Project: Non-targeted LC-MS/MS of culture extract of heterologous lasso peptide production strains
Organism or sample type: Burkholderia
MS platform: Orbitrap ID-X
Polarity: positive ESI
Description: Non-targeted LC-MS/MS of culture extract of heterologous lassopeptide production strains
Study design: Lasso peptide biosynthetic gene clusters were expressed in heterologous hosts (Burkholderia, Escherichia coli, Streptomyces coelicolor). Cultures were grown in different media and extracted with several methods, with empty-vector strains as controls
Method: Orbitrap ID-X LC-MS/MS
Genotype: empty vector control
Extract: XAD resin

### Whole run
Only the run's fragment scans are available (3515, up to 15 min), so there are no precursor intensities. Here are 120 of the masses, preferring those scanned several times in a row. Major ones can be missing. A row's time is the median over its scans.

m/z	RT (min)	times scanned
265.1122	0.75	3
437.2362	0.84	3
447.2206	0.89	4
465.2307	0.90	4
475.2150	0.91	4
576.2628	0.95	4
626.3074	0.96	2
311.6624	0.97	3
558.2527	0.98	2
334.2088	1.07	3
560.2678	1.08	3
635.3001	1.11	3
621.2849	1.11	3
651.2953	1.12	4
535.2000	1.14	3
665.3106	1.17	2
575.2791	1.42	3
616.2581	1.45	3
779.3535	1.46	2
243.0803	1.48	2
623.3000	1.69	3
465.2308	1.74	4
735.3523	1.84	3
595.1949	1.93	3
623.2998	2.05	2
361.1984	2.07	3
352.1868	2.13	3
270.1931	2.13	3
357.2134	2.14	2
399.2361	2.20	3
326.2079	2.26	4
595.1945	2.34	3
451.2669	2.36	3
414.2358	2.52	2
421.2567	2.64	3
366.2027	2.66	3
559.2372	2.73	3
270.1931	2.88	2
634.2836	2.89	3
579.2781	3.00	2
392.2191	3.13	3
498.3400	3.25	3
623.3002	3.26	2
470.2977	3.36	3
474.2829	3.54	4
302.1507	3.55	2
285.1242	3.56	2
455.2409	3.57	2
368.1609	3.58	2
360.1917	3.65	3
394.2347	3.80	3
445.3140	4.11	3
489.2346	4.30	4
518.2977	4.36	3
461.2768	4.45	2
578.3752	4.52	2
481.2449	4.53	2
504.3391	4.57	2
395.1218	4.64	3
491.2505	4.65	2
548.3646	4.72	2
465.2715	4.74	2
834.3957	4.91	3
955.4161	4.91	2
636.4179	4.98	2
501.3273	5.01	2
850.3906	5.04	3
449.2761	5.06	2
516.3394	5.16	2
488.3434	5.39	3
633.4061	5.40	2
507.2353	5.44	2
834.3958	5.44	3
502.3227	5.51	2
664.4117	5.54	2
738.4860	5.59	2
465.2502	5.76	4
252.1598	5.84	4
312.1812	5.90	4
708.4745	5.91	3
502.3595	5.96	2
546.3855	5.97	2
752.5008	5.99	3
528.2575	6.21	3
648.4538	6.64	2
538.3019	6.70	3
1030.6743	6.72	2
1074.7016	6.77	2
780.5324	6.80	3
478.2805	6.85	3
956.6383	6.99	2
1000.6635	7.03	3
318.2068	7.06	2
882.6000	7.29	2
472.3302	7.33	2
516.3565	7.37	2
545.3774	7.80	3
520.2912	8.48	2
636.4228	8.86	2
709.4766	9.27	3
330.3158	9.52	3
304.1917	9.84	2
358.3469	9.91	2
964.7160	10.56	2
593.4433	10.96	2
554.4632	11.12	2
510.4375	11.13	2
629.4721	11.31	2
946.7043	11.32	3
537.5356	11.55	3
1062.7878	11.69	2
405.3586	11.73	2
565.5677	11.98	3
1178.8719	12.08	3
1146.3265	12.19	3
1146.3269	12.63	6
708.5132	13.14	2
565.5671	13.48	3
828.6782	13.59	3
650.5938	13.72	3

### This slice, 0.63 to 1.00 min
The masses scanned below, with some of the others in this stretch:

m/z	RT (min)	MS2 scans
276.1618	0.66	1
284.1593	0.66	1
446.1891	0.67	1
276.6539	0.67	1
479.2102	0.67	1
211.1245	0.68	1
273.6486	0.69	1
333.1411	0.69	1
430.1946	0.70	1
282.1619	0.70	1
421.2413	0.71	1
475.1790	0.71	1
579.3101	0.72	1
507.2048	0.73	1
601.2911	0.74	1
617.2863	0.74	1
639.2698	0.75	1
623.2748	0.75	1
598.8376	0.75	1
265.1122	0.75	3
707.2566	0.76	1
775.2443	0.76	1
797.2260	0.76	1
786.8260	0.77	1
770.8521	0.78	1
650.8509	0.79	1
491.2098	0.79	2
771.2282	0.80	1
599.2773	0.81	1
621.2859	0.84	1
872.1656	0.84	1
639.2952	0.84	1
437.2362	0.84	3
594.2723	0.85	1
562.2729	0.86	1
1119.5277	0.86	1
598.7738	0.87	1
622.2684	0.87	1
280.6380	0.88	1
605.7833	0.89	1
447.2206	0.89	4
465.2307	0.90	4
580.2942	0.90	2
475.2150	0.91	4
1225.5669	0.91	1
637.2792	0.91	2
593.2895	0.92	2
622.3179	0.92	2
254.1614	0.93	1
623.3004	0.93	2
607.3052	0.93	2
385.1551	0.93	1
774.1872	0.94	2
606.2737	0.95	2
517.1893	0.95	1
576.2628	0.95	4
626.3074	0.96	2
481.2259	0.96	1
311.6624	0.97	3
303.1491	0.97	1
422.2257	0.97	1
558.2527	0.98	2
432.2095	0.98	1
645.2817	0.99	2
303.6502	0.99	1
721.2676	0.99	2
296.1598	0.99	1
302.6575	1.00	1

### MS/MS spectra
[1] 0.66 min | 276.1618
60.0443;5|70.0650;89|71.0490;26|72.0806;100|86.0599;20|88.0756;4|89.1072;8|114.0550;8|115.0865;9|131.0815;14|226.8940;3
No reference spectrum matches. Formula: undetermined. Small ions: 114.0550 C5H8NO2+, 86.0599 C4H8NO+, 72.0806 C4H10N+, 71.0490 C4H7O+, 70.0650 C4H8N+. Possible markers: 70.0650 (proline immonium).

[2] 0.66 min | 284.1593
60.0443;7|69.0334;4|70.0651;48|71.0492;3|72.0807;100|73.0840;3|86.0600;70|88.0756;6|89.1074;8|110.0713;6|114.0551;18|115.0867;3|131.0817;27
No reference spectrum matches. Formula: undetermined. Small ions: 131.0817 C5H11N2O2+, 114.0551 C5H8NO2+, 110.0713 C5H8N3+, 89.1074 C4H13N2+, 88.0756 C4H10NO+, 86.0600 C4H8NO+, 72.0807 C4H10N+, 70.0651 C4H8N+, 60.0443 C2H6NO+. Possible markers: 70.0651 (proline immonium).

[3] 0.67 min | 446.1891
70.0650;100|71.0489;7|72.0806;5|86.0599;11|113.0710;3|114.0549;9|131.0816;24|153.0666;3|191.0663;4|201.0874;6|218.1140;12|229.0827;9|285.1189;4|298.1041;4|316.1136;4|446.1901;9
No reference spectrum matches. Candidate ion formulas, none certain: C17H28N5O9+, score 0.37. Small ions: 131.0816 C5H11N2O2+, 114.0549 C5H8NO2+, 86.0599 C4H8NO+, 71.0489 C4H7O+, 70.0650 C4H8N+. Possible markers: 70.0650 (proline immonium).

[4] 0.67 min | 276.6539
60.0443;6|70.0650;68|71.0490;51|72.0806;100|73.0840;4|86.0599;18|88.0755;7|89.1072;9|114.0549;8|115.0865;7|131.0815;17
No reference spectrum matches. Formula: undetermined. Small ions: 72.0806 C4H10N+, 71.0490 C4H7O+, 70.0650 C4H8N+, 60.0443 C2H6NO+. Possible markers: 70.0650 (proline immonium).

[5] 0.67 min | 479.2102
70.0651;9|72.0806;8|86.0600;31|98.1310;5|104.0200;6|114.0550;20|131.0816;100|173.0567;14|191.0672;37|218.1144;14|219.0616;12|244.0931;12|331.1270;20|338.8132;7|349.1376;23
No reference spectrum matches. Formula: undetermined. Small ions: 131.0816 C5H11N2O2+, 114.0550 C5H8NO2+, 86.0600 C4H8NO+, 72.0806 C4H10N+, 70.0651 C4H8N+.

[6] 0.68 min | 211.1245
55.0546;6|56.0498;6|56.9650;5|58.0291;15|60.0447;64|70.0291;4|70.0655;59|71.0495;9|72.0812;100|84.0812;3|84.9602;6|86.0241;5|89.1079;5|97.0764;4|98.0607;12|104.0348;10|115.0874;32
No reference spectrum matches. Formula: undetermined. Small ions: 72.0812 C4H10N+, 60.0447 C2H6NO+, 55.0546 C4H7+.

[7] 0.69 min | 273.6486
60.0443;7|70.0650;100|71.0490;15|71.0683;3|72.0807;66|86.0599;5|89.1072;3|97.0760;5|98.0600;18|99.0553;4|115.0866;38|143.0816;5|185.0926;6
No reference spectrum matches. Formula: undetermined. Small ions: 72.0807 C4H10N+, 71.0490 C4H7O+, 70.0650 C4H8N+, 60.0443 C2H6NO+. Possible markers: 70.0650 (proline immonium).

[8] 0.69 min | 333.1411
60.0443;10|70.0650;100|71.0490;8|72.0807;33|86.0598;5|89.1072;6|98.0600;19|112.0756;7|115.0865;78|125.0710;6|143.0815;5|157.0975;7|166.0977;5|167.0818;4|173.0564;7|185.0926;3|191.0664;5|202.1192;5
Likely formula C12H20N4O7 ([M+H]+, ion C12H21N4O7+). (p = 0.81).
Assigned peaks:
- 60.0443 = C2H6NO+
- 70.0650 = C4H8N+
- 71.0490 = C4H7O+
- 72.0807 = C4H10N+
- 86.0598 = C4H8NO+
- 89.1072 = C4H13N2+
- 98.0600 = C5H8NO+
- 112.0756 = C6H10NO+
- 115.0865 = C5H11N2O+
- 125.0710 = C6H9N2O+
- 143.0815 = C6H11N2O2+
- 157.0975 = C7H13N2O2+
- 166.0977 = C8H12N3O+
- 167.0818 = C8H11N2O2+
- 173.0564 = C6H9N2O4+
- 191.0664 = C6H11N2O5+
- 202.1192 = C8H16N3O3+

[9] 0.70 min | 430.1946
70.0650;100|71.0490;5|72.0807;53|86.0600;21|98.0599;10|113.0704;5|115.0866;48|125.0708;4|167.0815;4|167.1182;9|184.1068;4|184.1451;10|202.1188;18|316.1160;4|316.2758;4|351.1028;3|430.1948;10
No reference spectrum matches. Formula: undetermined. Small ions: 167.1182 C9H15N2O+, 115.0866 C5H11N2O+, 113.0704 C5H9N2O+, 98.0599 C5H8NO+, 86.0600 C4H8NO+, 72.0807 C4H10N+, 71.0490 C4H7O+, 70.0650 C4H8N+. Possible markers: 70.0650 (proline immonium).

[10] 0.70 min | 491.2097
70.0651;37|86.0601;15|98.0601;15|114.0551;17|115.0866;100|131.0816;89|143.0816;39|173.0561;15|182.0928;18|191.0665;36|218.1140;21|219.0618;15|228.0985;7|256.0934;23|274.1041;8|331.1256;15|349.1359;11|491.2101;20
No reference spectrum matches. Candidate ion formulas, none certain: C18H31N6O10+, score 0.24. Small ions: 173.0561 C6H9N2O4+, 143.0816 C6H11N2O2+, 131.0816 C5H11N2O2+, 115.0866 C5H11N2O+, 114.0551 C5H8NO2+, 98.0601 C5H8NO+, 86.0601 C4H8NO+, 70.0651 C4H8N+. Possible markers: 70.0651 (proline immonium).

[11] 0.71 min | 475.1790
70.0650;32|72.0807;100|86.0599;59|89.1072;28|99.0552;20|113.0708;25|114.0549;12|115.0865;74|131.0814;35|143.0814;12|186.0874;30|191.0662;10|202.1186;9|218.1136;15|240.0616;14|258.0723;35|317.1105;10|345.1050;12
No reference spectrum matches. Candidate ion formulas, none certain: C17H27N6O10+, score 0.55. Top candidate: [M+H]+ of C17H26N6O10. Under C17H27N6O10+: assigned product ions: 345.1050 C12H17N4O8+, 258.0723 C9H12N3O6+, 240.0616 C9H10N3O5+, 218.1136 C8H16N3O4+, 202.1186 C8H16N3O3+, 191.0662 C6H11N2O5+, 186.0874 C7H12N3O3+, 143.0814 C6H11N2O2+, 131.0814 C5H11N2O2+, 115.0865 C5H11N2O+, 114.0549 C5H8NO2+, 113.0708 C5H9N2O+, 99.0552 C4H7N2O+, 89.1072 C4H13N2+, 86.0599 C4H8NO+, 72.0807 C4H10N+, 70.0650 C4H8N+.

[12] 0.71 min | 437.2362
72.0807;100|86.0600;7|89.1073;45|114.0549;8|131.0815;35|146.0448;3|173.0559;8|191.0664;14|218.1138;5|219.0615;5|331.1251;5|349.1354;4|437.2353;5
Likely formula C16H32N6O8 ([M+H]+, ion C16H33N6O8+). (p = 0.95).
Assigned peaks:
- 72.0807 = C4H10N+
- 86.0600 = C4H8NO+
- 89.1073 = C4H13N2+
- 114.0549 = C5H8NO2+
- 131.0815 = C5H11N2O2+
- 173.0559 = C6H9N2O4+
- 191.0664 = C6H11N2O5+
- 218.1138 = C8H16N3O4+
- 219.0615 = C7H11N2O6+
- 349.1354 = C12H21N4O8+ (loss of C4H12N2)
- 437.2353 = C16H33N6O8+ precursor

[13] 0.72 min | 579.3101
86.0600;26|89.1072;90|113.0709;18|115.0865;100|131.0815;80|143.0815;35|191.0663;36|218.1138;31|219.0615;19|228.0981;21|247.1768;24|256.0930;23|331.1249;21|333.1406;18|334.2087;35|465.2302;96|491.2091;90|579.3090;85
Likely formula C22H42N8O10 ([M+H]+, ion C22H43N8O10+). (p = 0.99).
Assigned peaks:
- 86.0600 = C4H8NO+
- 89.1072 = C4H13N2+
- 113.0709 = C5H9N2O+
- 115.0865 = C5H11N2O+
- 131.0815 = C5H11N2O2+
- 143.0815 = C6H11N2O2+
- 191.0663 = C6H11N2O5+
- 218.1138 = C8H16N3O4+
- 219.0615 = C7H11N2O6+
- 228.0981 = C9H14N3O4+
- 247.1768 = C10H23N4O3+
- 256.0930 = C10H14N3O5+
- 331.1249 = C12H19N4O7+
- 333.1406 = C12H21N4O7+
- 334.2087 = C13H28N5O5+
- 465.2302 = C17H33N6O9+
- 491.2091 = C18H31N6O10+ (loss of C4H12N2)
- 579.3090 = C22H43N8O10+ precursor

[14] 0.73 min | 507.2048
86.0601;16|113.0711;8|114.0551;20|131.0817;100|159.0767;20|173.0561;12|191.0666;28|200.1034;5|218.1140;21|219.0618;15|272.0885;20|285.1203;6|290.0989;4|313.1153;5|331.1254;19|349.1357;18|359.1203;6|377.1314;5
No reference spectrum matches. Formula: undetermined. Small ions: 173.0561 C6H9N2O4+, 159.0767 C6H11N2O3+, 131.0817 C5H11N2O2+, 114.0551 C5H8NO2+, 113.0711 C5H9N2O+, 86.0601 C4H8NO+.

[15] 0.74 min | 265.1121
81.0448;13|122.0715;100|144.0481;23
Ion formula C12H17N4OS+; adduct and structure open. (p = 1.00). Likely class: Diazines.
Assigned peaks:
- 81.0448 = C4H5N2+
- 122.0715 = C6H8N3+
- 144.0481 = C6H10NOS+

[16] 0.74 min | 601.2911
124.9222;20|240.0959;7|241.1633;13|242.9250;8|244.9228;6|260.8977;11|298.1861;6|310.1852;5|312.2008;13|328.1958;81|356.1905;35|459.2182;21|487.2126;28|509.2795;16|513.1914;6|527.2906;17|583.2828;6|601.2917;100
Elutes with scan 13, and together they fit one molecule, C22H42N8O10, as [M+H]+ there and [M+Na]+ here. That would make the ion C22H42N8NaO10+.
Assigned peaks:
- 240.0959 = C8H15N3NaO4+
- 241.1633 = C9H22N4NaO2+
- 459.2182 = C16H32N6NaO8+
- 487.2126 = C17H32N6NaO9+
- 513.1914 = C18H30N6NaO10+ (loss of C4H12N2)
- 527.2906 = C20H40N8NaO7+ (loss of C2H2O3)
- 583.2828 = C22H40N8NaO9+ (loss of H2O)
- 601.2917 = C22H42N8NaO10+ precursor

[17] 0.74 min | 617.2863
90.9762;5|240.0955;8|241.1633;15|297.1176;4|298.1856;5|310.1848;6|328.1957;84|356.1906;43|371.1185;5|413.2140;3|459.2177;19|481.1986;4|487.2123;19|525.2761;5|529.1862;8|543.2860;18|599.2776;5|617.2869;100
Ion formula probably C23H45N4O15+. A better scan would help confirm this. (p = 0.58).
Possible structures for C23H44N4O15 [M+H]+ (probability):
- 6'''-Hydroxyparmomomycin, NC1CC(N)C(OC2OC(CO)C(O)C(O)C2N)C(OC2OC(CO)C(OC3OC(CO)C(O)C(O)C3N)C2O)C1O, p=0.10
- none of these, p=0.90
Assigned peaks:
- 297.1176 = C11H21O9+
- 298.1856 = C12H28NO7+
- 371.1185 = C13H23O12+
- 413.2140 = C16H33N2O10+
- 459.2177 = C17H35N2O12+
- 481.1986 = C14H33N4O14+
- 487.2123 = C18H35N2O13+
- 525.2761 = C21H41N4O11+ (loss of C2H4O4)
- 529.1862 = C19H33N2O15+ (loss of C4H12N2)
- 543.2860 = C21H43N4O12+ (loss of C2H2O3)
- 599.2776 = C23H43N4O14+ (loss of H2O)
- 617.2869 = C23H45N4O15+ precursor

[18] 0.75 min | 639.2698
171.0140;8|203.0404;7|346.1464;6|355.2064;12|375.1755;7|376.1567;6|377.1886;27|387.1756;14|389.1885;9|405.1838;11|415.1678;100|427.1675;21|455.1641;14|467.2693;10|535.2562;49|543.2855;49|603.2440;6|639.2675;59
Likely formula C23H44N4O15 ([M+Na]+, ion C23H44N4NaO15+). Another ion of the same compound would help confirm this. (p = 0.70).
Assigned peaks:
- 375.1755 = C16H27N2O8+
- 387.1756 = C17H27N2O8+
- 455.1641 = C17H29NO13+•
- 467.2693 = C17H40N4NaO9+
- 639.2675 = C23H44N4NaO15+ precursor

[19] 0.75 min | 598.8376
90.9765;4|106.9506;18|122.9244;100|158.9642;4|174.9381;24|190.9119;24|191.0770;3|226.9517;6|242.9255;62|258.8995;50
Reads as inorganic or metal-containing ion. (p = 0.80)

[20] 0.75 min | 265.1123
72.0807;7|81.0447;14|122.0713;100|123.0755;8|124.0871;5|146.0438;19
Ion formula C12H17N4OS+; adduct and structure open. (p = 1.00).
Assigned peaks:
- 72.0807 = C4H10N+
- 81.0447 = C4H5N2+
- 122.0713 = C6H8N3+
- 124.0871 = C6H10N3+

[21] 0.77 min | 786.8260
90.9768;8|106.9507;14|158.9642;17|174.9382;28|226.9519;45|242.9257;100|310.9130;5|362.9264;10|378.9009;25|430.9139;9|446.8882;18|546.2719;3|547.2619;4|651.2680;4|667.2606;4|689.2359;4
Likely salt cluster ion: C11H7O18F6Na9K+. (p = 0.91)

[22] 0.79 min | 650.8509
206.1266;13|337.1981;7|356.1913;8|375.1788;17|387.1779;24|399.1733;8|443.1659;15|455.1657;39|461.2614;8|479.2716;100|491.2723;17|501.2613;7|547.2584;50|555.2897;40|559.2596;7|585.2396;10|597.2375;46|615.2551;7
Reads as inorganic or metal-containing ion. A better scan would help confirm this. (p = 0.78)

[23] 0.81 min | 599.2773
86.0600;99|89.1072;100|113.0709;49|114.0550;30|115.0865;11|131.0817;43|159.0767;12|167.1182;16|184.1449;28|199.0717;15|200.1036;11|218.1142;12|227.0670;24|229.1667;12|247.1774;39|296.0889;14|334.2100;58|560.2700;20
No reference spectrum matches. Candidate ion formulas, none certain: C23H43N4O14+, score 0.16. Small ions: 167.1182 C9H15N2O+, 159.0767 C6H11N2O3+, 131.0817 C5H11N2O2+, 115.0865 C5H11N2O+, 114.0550 C5H8NO2+, 113.0709 C5H9N2O+, 89.1072 C4H13N2+, 86.0600 C4H8NO+.

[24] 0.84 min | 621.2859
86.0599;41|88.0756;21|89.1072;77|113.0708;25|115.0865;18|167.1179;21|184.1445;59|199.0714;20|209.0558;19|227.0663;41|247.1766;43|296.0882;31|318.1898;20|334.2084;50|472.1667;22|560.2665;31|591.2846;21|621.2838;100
Likely formula C23H40N8O12 ([M+H]+, ion C23H41N8O12+). (p = 0.95).
Assigned peaks:
- 86.0599 = C4H8NO+
- 88.0756 = C4H10NO+
- 89.1072 = C4H13N2+
- 113.0708 = C5H9N2O+
- 115.0865 = C5H11N2O+
- 167.1179 = C9H15N2O+
- 184.1445 = C9H18N3O+
- 199.0714 = C8H11N2O4+
- 209.0558 = C9H9N2O4+
- 227.0663 = C9H11N2O5+
- 247.1766 = C10H23N4O3+
- 334.2084 = C13H28N5O5+
- 472.1667 = C18H26N5O10+
- 560.2665 = C22H38N7O10+ (loss of CH3NO2)
- 621.2838 = C23H41N8O12+ precursor

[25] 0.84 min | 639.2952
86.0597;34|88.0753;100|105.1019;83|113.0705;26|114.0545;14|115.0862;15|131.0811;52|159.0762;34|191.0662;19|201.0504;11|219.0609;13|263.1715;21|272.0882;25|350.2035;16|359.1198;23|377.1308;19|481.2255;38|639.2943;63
[M+H]+ of C23H42N8O13; a weak lead is NCCCCNC(=O)C(CCCN(O)C=O)NC(=O)C(CO)NC(=O)C(NC(=O)C(CCCN(O)O)NC=O)C(O)C(=O)O or something close to it. (p = 0.51).
Assigned peaks:
- 86.0597 = C4H8NO+
- 88.0753 = C4H10NO+
- 105.1019 = C4H13N2O+
- 113.0705 = C5H9N2O+
- 114.0545 = C5H8NO2+
- 115.0862 = C5H11N2O+
- 131.0811 = C5H11N2O2+
- 159.0762 = C6H11N2O3+
- 191.0662 = C6H11N2O5+
- 201.0504 = C7H9N2O5+
- 219.0609 = C7H11N2O6+
- 263.1715 = C10H23N4O4+
- 272.0882 = C10H14N3O6+
- 350.2035 = C13H28N5O6+
- 377.1308 = C13H21N4O9+
- 481.2255 = C17H33N6O10+
- 639.2943 = C23H43N8O13+ precursor

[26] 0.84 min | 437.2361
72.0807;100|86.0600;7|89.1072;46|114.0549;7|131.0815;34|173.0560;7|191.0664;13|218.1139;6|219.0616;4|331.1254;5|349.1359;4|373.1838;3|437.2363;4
Likely formula C16H32N6O8 ([M+H]+, ion C16H33N6O8+). (p = 0.95).
Assigned peaks:
- 72.0807 = C4H10N+
- 86.0600 = C4H8NO+
- 89.1072 = C4H13N2+
- 114.0549 = C5H8NO2+
- 131.0815 = C5H11N2O2+
- 173.0560 = C6H9N2O4+
- 191.0664 = C6H11N2O5+
- 218.1139 = C8H16N3O4+
- 219.0616 = C7H11N2O6+
- 437.2363 = C16H33N6O8+ precursor

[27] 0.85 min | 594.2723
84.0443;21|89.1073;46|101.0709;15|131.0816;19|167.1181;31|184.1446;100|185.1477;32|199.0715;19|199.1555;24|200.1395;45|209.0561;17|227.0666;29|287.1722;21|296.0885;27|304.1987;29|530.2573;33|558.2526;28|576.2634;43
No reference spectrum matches. Formula: undetermined. Small ions: 167.1181 C9H15N2O+, 131.0816 C5H11N2O2+, 101.0709 C4H9N2O+, 89.1073 C4H13N2+, 84.0443 C4H6NO+. Possible markers: 84.0443 (glutamate or glutamine fragment).

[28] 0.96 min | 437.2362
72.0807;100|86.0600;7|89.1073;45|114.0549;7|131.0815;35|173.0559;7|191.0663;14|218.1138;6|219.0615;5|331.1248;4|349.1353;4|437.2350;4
Likely formula C16H32N6O8 ([M+H]+, ion C16H33N6O8+). (p = 0.95).
Assigned peaks:
- 72.0807 = C4H10N+
- 86.0600 = C4H8NO+
- 89.1073 = C4H13N2+
- 114.0549 = C5H8NO2+
- 131.0815 = C5H11N2O2+
- 173.0559 = C6H9N2O4+
- 191.0663 = C6H11N2O5+
- 218.1138 = C8H16N3O4+
- 219.0615 = C7H11N2O6+
- 349.1353 = C12H21N4O8+ (loss of C4H12N2)
- 437.2350 = C16H33N6O8+ precursor

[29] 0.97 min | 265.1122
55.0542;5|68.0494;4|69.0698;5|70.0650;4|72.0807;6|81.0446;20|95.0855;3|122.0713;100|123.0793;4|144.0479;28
Level 3: C12H17N4OS | [M]+ | Thiamine or isomer | Cc1ncc(C[n+]2csc(CCO)c2C)c(=N)[nH]1. (Organoheterocyclic compounds > Diazines).
Assigned peaks:
- 81.0446 = C4H5N2+
- 122.0713 = C6H8N3+
- 144.0479 = C6H10NOS+

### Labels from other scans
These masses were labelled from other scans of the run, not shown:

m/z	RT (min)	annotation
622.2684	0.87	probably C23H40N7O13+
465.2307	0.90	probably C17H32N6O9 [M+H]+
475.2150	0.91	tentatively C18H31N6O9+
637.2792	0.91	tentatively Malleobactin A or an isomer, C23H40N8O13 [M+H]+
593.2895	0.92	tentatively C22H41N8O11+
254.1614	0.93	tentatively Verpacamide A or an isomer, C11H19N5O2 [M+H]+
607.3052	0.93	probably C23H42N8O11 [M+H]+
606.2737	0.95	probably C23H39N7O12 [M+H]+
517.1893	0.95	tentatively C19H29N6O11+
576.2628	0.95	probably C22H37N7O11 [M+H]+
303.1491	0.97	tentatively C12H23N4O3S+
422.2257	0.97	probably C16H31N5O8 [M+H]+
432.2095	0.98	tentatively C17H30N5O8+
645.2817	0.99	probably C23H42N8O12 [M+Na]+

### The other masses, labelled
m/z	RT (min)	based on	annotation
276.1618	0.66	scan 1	unassigned
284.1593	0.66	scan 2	unassigned
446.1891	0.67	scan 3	unassigned
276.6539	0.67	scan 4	unassigned
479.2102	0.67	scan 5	unassigned
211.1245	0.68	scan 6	unassigned
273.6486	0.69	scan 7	unassigned
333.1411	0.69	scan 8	probably C12H20N4O7 [M+H]+
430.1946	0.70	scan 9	unassigned
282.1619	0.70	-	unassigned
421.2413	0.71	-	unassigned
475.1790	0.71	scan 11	unassigned
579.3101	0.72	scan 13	probably C22H42N8O10 [M+H]+
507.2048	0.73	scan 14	unassigned
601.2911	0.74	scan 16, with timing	probably [M+Na]+ of the molecule that gives 579.3101 (C22H42N8O10)
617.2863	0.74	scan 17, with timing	probably [M+H]+ of the molecule that gives 639.2698 (C23H44N4O15)
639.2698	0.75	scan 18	probably C23H44N4O15 [M+Na]+
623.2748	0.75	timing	probably [M+2Na-H]+ of the molecule that gives 579.3101 (C22H42N8O10)
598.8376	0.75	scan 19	probably an inorganic or metal-containing ion
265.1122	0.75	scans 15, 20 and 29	tentatively Thiamine or an isomer, C12H17N4OS [M]+
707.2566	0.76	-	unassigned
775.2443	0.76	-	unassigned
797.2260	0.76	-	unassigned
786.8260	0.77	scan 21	probably a salt cluster ion
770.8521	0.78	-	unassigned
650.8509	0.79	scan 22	probably an inorganic or metal-containing ion
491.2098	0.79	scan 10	unassigned
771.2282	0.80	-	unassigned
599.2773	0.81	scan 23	unassigned
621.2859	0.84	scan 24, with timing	probably [M+H-H2O]+ of the molecule that gives 639.2952 (C23H42N8O13)
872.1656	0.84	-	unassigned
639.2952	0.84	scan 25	tentatively NCCCCNC(=O)C(CCCN(O)C=O)NC(=O)C(CO)NC(=O)C(NC(=O)C(CCCN(O)O)NC=O)C(O)C(=O)O or an isomer, C23H42N8O13 [M+H]+
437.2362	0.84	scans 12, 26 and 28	probably C16H32N6O8 [M+H]+
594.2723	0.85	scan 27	unassigned
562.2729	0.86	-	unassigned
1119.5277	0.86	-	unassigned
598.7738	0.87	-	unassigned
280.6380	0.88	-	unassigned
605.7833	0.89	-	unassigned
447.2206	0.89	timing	probably [M+H-H2O]+ of the molecule that gives 465.2307 (C17H32N6O9)
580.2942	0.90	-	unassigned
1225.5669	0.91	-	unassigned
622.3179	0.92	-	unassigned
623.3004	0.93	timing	probably [M+NH4]+ of the molecule that gives 606.2737 (C23H39N7O12)
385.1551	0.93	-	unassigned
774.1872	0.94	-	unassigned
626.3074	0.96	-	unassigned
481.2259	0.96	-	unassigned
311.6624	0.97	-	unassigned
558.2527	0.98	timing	probably [M+H-H2O]+ of the molecule that gives 576.2628 (C22H37N7O11)
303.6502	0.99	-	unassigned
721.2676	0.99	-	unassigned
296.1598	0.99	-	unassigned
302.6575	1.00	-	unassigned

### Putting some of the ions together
- At 0.72 min, 3 masses probably come from one molecule, C22H42N8O10: 579.3101 [M+H]+, 601.2911 [M+Na]+ and 623.2748 [M+2Na-H]+.
- At 0.75 min, 2 masses probably come from one molecule, C23H44N4O15: 639.2698 [M+Na]+ and 617.2863 [M+H]+.
- At 0.84 min, 2 masses probably come from one molecule, tentatively NCCCCNC(=O)C(CCCN(O)C=O)NC(=O)C(CO)NC(=O)C(NC(=O)C(CCCN(O)O)NC=O)C(O)C(=O)O or an isomer (C23H42N8O13): 639.2952 [M+H]+ and 621.2859 [M+H-H2O]+.
- At 0.90 min, 2 masses probably come from one molecule, C17H32N6O9: 465.2307 [M+H]+ and 447.2206 [M+H-H2O]+.
- At 0.95 min, 2 masses probably come from one molecule, C23H39N7O12: 606.2737 [M+H]+ and 623.3004 [M+NH4]+.
- At 0.95 min, 2 masses probably come from one molecule, C22H37N7O11: 576.2628 [M+H]+ and 558.2527 [M+H-H2O]+.